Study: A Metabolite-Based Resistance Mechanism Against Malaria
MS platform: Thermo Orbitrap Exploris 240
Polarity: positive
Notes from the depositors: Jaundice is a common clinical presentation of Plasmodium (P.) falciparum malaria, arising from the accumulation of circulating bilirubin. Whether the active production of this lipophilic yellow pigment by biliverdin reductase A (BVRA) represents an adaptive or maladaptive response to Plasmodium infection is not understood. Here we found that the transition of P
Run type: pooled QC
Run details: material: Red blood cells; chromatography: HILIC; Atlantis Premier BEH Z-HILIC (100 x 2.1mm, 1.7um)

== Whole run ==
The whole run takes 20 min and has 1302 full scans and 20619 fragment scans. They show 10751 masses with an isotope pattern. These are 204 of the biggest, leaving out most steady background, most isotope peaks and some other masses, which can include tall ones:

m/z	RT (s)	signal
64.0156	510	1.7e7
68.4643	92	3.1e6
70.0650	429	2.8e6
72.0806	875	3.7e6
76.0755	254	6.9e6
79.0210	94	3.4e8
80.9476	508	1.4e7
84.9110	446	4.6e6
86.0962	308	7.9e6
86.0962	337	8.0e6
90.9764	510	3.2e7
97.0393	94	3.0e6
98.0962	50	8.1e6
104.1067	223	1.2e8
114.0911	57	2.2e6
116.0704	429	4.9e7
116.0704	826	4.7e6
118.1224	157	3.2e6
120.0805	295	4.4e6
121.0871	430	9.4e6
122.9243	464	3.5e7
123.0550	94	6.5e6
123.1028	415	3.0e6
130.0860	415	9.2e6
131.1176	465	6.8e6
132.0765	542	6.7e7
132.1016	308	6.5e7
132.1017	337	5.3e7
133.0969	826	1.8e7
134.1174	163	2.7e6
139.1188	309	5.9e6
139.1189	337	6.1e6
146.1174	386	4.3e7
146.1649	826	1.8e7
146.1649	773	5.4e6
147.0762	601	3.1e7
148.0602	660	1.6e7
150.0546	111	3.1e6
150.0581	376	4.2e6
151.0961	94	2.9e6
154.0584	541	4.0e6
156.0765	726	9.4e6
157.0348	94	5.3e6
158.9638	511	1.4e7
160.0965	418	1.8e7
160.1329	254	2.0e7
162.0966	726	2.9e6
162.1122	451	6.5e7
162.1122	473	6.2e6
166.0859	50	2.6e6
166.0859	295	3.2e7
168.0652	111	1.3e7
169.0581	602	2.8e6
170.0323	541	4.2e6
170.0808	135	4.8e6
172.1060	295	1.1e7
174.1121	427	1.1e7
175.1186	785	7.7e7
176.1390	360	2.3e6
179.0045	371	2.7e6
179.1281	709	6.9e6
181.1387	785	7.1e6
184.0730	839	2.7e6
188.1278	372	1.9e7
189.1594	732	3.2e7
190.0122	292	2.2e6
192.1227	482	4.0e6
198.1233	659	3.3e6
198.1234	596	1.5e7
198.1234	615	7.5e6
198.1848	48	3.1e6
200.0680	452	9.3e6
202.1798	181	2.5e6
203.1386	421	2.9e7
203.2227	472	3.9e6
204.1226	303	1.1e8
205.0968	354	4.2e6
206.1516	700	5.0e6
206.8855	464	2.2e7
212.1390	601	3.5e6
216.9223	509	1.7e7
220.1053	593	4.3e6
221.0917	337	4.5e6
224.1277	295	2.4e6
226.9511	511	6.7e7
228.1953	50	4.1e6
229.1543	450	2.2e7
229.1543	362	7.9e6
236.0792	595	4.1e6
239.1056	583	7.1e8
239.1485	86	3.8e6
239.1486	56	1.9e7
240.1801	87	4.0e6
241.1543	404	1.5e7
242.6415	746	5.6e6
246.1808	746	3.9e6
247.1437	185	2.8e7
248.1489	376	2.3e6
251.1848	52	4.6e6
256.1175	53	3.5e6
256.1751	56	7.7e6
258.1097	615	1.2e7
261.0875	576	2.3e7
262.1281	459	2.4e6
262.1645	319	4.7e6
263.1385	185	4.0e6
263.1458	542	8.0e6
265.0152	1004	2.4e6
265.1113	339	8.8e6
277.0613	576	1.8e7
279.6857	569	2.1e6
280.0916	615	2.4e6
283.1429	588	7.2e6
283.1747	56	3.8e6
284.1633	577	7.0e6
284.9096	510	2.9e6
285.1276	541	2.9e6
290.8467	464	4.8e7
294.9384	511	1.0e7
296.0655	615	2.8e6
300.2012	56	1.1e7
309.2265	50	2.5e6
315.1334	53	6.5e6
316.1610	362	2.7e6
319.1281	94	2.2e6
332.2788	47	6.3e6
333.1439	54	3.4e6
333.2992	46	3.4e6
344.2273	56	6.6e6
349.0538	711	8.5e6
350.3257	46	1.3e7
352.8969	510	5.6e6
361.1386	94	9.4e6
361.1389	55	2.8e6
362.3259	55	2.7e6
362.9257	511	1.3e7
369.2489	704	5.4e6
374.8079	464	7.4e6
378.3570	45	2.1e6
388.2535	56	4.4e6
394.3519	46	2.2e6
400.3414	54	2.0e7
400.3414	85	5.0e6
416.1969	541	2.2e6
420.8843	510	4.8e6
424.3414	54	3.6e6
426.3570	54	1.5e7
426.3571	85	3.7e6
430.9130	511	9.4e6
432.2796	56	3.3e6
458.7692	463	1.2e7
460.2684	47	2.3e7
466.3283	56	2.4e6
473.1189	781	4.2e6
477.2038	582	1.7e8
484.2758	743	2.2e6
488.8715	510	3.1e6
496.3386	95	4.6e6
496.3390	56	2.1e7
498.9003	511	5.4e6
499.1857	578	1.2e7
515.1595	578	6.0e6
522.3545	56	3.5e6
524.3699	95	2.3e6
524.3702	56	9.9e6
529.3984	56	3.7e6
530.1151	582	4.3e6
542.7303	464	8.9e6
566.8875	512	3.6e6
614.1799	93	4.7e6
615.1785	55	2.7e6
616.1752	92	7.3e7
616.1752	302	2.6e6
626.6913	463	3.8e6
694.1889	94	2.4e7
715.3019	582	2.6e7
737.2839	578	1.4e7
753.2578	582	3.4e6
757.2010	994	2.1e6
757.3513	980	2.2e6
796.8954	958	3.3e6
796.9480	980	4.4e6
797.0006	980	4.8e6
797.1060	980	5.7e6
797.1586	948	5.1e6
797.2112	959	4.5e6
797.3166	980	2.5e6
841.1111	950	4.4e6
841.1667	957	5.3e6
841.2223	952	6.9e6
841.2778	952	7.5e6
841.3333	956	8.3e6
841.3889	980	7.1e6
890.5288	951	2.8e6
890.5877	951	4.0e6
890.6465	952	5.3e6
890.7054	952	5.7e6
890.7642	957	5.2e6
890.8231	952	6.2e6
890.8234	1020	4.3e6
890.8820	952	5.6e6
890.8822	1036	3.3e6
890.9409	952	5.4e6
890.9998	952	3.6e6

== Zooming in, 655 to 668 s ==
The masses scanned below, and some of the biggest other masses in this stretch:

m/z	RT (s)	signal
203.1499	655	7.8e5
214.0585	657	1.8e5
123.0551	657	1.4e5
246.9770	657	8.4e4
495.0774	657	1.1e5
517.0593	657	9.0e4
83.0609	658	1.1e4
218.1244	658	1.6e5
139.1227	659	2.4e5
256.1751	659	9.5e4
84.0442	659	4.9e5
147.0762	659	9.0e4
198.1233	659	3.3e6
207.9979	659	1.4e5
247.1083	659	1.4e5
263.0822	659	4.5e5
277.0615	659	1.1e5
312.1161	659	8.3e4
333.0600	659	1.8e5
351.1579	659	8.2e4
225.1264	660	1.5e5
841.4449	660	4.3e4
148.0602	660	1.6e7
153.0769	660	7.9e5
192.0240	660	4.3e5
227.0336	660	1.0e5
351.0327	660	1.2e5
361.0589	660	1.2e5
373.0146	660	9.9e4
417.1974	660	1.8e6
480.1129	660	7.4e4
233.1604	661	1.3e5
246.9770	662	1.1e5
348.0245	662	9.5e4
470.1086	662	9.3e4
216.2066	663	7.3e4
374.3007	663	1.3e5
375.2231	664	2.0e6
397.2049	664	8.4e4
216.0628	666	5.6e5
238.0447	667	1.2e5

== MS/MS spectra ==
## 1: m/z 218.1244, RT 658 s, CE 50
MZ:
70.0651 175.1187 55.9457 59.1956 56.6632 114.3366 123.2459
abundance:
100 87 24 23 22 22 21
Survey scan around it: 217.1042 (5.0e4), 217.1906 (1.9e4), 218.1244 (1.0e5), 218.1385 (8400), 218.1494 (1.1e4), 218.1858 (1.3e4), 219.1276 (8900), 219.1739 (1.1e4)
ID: Ion formula C7H16N5O3+; adduct and structure open. (p = 0.93).
Peak formulas, by exact mass: 70.0651 = C4H8N+ (C3H8N4O3 lost) | 175.1187 = C6H15N4O2+ (HNCO lost)
Possible structures for C7H15N5O3 [M+H]+ (probability): 15% NC(=O)NC(CCCN=C(N)N)C(=O)O | 85% something else

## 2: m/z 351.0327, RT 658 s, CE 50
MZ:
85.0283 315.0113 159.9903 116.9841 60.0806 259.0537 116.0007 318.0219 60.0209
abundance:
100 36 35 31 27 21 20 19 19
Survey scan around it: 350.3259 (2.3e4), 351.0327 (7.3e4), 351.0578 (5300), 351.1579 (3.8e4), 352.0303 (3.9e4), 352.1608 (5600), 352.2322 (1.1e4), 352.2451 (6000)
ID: Mass differences fit 2 H2O to 315.0113. Low-mass fragments fit 85.0283 C4H5O2+, 60.0806 C3H10N+. Possible markers: 85.0283 (the acylcarnitine marker). Candidate ion formulas, none certain: C9H12N4O9P+, score 0.46.

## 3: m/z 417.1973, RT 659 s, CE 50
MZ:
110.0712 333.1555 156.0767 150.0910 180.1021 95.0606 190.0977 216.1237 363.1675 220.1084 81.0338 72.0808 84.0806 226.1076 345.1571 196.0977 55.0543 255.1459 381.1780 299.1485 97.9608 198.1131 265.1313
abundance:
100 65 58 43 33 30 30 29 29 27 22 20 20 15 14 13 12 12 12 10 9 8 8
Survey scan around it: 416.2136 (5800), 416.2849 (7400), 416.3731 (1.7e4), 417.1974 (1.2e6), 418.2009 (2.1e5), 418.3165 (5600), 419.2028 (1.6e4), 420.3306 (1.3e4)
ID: [M+H]+ of C17H28N4O8; a weak lead is CC(C)C(NCC1(O)OCC(O)C(O)C1O)C(=O)NC(Cc1cnc[nH]1)C(=O)O or something close to it. (p = 0.51).
Peak formulas, by exact mass: 55.0543 = C4H7+ | 72.0808 = C4H10N+ | 81.0338 = C5H5O+ | 84.0806 = C5H10N+ | 95.0606 = C5H7N2+ | 110.0712 = C5H8N3+ | 150.0910 = C9H12NO+ | 156.0767 = C6H10N3O2+ | 180.1021 = C10H14NO2+ | 190.0977 = C10H12N3O+ | 198.1131 = C10H16NO3+ | 216.1237 = C10H18NO4+ | 220.1084 = C11H14N3O2+ (C6H15NO6 lost) | 226.1076 = C11H16NO4+ (C6H13N3O4 lost) | 255.1459 = C13H21NO4+• | 299.1485 = C15H23O6+ (C2H6N4O2 lost) | 333.1555 = C16H21N4O4+
Possible structures for C17H28N4O8 [M+H]+ (probability): 9% CC(C)C(NCC1(O)OCC(O)C(O)C1O)C(=O)NC(Cc1cnc[nH]1)C(=O)O | 7% CC(C)C(NCC(=O)C(O)C(O)C(O)CO)C(=O)NC(Cc1cnc[nH]1)C(=O)O (in silico) | 6% CC(C)C(NCC1(O)OC(CO)C(O)C1O)C(=O)NC(Cc1cnc[nH]1)C(=O)O | 78% something else

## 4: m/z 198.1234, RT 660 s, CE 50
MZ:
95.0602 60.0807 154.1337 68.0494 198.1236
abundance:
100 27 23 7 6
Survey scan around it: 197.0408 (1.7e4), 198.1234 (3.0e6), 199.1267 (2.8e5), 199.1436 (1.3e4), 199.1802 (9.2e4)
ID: [M+H]+ of C9H15N3O2, probably Hercynine, C[N+](C)(C)C(Cc1cnc[nH]1)C(=O)[O-]. (p = 0.71).
Peak formulas, by exact mass: 60.0807 = C3H10N+ protonated trimethylamine | 68.0494 = C4H6N+ (C5H10N2O2 lost) | 95.0602 = C5H7N2+ (C4H9NO2 lost) | 154.1337 = C8H16N3+ (CO2 lost) | 198.1236 = C9H16N3O2+ precursor
Possible structures for C9H15N3O2 [M+H]+ (probability): 71% Hercynine, C[N+](C)(C)C(Cc1cnc[nH]1)C(=O)[O-] | 29% something else

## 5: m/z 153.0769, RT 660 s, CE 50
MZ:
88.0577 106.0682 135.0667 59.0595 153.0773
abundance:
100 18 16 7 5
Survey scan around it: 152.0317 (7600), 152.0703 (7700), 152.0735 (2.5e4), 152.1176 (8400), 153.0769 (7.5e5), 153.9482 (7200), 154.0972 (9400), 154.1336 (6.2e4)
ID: Mass differences fit H2O to 135.0667. Low-mass fragments fit 135.0667 C6H7N4+.

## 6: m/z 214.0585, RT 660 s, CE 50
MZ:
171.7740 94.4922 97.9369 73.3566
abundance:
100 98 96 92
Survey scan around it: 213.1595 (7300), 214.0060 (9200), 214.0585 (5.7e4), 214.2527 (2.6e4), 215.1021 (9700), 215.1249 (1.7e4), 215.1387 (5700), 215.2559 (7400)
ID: Ion formula C6H13KN3O3+; adduct and structure open. This ion alone may not settle the call. Much of the strong signal is not assigned to this ion.

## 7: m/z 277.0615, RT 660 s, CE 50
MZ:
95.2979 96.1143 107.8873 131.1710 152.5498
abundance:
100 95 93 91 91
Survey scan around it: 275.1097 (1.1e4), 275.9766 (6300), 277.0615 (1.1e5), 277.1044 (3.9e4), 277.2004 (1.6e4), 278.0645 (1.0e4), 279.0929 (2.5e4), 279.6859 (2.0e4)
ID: Ion formula C8H18KN2O4S+; adduct and structure open. This ion alone may not settle the call. Much of the strong signal is not assigned to this ion.

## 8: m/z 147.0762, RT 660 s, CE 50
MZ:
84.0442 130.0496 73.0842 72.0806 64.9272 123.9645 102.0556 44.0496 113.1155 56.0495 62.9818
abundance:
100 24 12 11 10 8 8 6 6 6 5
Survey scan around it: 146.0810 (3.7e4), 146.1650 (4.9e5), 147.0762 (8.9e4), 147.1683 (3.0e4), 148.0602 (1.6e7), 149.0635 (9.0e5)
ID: [M+H]+ of C5H10N2O3, probably Glutamine, NC(=O)CCC(N)C(=O)O. (p = 0.88). Class: Carboxylic acids and derivatives.
Peak formulas, by exact mass: 44.0496 = C2H6N+ (C3H5NO3 lost) | 56.0495 = C3H6N+ (C2H5NO3 lost) | 72.0806 = C4H10N+ (CHNO3 lost) | 84.0442 = C4H6NO+ (CH5NO2 lost) | 102.0556 = C4H8NO2+ (CH3NO lost) | 130.0496 = C5H8NO3+ (NH3 lost)
Possible structures for C5H10N2O3 [M+H]+ (probability): 88% Glutamine, NC(=O)CCC(N)C(=O)O | 12% something else

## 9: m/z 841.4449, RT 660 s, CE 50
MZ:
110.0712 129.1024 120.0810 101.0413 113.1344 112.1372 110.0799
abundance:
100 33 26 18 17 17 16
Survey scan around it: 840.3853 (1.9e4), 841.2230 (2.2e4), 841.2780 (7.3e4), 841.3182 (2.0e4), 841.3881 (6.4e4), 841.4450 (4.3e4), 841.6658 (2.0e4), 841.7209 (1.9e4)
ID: Low-mass fragments fit 129.1024 C6H13N2O+, 120.0810 C8H10N+, 110.0712 C5H8N3+. Possible markers: 120.0810 (phenylalanine immonium), 110.0712 (histidine immonium). The spectrum may be mixed.

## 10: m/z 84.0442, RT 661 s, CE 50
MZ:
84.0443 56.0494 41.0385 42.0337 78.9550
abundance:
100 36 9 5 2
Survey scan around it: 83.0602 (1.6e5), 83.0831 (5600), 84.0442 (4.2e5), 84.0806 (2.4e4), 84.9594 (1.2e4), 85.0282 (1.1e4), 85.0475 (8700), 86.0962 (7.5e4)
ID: Ion formula C4H6NO+; adduct and structure open. Possibly formed in the source. (p = 1.00).
Peak formulas, by exact mass: 41.0385 = C3H5+ (HNCO lost) | 42.0337 = C2H4N+ (C2H2O lost) | 56.0494 = C3H6N+ (CO lost) | 84.0443 = C4H6NO+ precursor

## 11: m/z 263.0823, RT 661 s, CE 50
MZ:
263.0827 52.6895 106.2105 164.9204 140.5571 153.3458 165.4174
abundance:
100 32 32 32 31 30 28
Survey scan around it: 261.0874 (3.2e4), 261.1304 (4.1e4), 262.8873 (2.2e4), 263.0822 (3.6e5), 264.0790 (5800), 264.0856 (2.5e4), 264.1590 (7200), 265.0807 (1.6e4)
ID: Ion formula probably C8H20KN2O3S+. This ion alone may not settle the call. Much of the strong signal is not assigned to this ion.

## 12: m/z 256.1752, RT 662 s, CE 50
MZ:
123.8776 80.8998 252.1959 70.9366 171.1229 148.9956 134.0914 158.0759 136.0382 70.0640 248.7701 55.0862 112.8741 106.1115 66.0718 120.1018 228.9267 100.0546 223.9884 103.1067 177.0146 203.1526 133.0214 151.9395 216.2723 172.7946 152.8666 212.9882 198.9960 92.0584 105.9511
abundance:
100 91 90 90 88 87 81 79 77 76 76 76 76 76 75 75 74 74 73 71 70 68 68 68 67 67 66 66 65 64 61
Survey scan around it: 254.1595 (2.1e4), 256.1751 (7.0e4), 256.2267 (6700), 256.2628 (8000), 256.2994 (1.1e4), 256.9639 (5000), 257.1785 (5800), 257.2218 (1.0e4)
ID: Ion formula C10H26NO6+; adduct and structure open. This ion alone may not settle the call. Much of the strong signal is not assigned to this ion.

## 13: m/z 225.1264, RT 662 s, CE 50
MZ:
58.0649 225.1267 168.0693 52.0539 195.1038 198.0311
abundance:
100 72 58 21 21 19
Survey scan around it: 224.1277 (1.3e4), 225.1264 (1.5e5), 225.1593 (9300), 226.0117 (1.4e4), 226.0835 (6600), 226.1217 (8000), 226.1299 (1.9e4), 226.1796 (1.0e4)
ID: C8H21N2O3S+; most likely C8H20N2O3S as [M+H]+. No structure assigned. (p = 0.72).
Peak formulas, by exact mass: 58.0649 = C3H8N+ (C5H13NO3S lost) | 168.0693 = C5H14NO3S+ (C3H7N lost) | 225.1267 = C8H21N2O3S+ precursor

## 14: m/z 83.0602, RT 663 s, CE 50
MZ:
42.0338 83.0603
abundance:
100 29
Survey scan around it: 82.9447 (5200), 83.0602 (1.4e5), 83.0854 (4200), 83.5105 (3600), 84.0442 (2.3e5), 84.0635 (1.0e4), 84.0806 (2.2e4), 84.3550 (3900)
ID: Ion formula C4H7N2+; adduct and structure open. This scan alone may not settle the call. (p = 0.98).
Peak formulas, by exact mass: 42.0338 = C2H4N+ (C2H3N lost) | 83.0603 = C4H7N2+ precursor

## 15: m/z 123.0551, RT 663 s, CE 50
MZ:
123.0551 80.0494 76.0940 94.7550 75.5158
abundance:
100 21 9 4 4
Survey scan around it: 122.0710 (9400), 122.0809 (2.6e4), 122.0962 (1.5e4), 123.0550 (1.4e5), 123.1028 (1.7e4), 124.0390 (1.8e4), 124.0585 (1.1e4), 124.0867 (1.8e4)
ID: C6H7N2O+; most likely C6H6N2O as [M+H]+. No structure assigned. This scan alone may not settle the call. (p = 0.78).
Peak formulas, by exact mass: 80.0494 = C5H6N+ (HNCO lost) | 123.0551 = C6H7N2O+ precursor
Possible structures for C6H6N2O [M+H]+ (probability): 39% Nicotinamide, NC(=O)c1cccnc1 | 10% Isonicotinamide, NC(=O)c1ccncc1 | 6% 4H-pyrrolo[1,2-e][1,2,5]oxadiazine, C1=NOc2cccn2C1 | 45% something else

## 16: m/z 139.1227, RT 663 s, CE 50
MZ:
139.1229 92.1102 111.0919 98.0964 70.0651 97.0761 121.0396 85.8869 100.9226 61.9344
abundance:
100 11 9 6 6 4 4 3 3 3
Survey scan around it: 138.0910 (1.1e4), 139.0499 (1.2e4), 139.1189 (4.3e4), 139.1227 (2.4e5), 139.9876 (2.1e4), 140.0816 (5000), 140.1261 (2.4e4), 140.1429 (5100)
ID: Ion formula C8H15N2+; adduct and structure open. (p = 0.99).
Peak formulas, by exact mass: 70.0651 = C4H8N+ (C4H7N lost) | 97.0761 = C5H9N2+ (C3H6 lost) | 98.0964 = C6H12N+ (C2H3N lost) | 111.0919 = C6H11N2+ (C2H4 lost) | 139.1229 = C8H15N2+ precursor

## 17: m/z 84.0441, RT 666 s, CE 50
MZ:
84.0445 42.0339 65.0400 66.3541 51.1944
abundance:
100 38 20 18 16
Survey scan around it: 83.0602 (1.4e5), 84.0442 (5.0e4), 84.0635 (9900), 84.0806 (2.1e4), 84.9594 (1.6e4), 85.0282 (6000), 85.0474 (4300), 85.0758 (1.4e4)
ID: Ion formula C4H6NO+; adduct and structure open. This scan alone may not settle the call.

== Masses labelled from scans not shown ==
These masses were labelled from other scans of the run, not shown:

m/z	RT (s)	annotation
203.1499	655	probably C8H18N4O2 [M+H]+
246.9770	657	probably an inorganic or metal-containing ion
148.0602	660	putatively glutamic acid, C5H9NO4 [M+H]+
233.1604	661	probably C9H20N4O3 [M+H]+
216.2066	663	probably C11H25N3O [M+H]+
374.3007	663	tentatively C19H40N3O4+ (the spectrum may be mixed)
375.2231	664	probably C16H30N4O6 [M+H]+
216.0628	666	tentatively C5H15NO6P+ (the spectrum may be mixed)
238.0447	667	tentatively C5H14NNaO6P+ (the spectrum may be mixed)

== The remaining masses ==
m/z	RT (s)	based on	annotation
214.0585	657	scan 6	probably C6H13KN3O3+ (the spectrum may be mixed)
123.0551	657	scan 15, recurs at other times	probably C6H6N2O [M+H]+ (perhaps background, or a peak's tail)
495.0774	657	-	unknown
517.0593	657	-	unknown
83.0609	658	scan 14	probably C4H7N2+
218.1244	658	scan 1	C7H16N5O3+
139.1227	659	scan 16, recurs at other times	C8H15N2+ (perhaps background, or a peak's tail)
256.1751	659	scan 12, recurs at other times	probably C10H26NO6+ (the spectrum may be mixed) (perhaps background, or a peak's tail)
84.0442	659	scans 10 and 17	C4H6NO+
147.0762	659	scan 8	likely Glutamine, C5H10N2O3 [M+H]+
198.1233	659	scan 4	likely Hercynine, C9H15N3O2 [M+H]+
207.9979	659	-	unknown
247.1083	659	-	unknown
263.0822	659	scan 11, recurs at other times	tentatively C8H20KN2O3S+ (the spectrum may be mixed) (perhaps background, or a peak's tail)
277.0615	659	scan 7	probably C8H18KN2O4S+ (the spectrum may be mixed)
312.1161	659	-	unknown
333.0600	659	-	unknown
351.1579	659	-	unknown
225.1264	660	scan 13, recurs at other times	probably C8H20N2O3S [M+H]+ (perhaps background, or a peak's tail)
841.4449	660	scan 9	unknown
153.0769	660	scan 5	unknown
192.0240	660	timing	probably [M+2Na-H]+ of the molecule that gives 148.0602 (putatively glutamic acid)
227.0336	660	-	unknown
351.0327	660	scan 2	unknown
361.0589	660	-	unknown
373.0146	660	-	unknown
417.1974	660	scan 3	tentatively CC(C)C(NCC1(O)OCC(O)C(O)C1O)C(=O)NC(Cc1cnc[nH]1)C(=O)O or an isomer, C17H28N4O8 [M+H]+
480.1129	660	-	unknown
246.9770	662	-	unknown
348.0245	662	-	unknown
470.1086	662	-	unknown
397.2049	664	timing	probably [M+Na]+ of the molecule that gives 375.2231 (C16H30N4O6)

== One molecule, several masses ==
- At 660 s, 2 masses probably come from one molecule, putatively glutamic acid (C5H9NO4): 148.0602 [M+H]+ and 192.0240 [M+2Na-H]+.
- At 664 s, 2 masses probably come from one molecule, C16H30N4O6: 375.2231 [M+H]+ and 397.2049 [M+Na]+.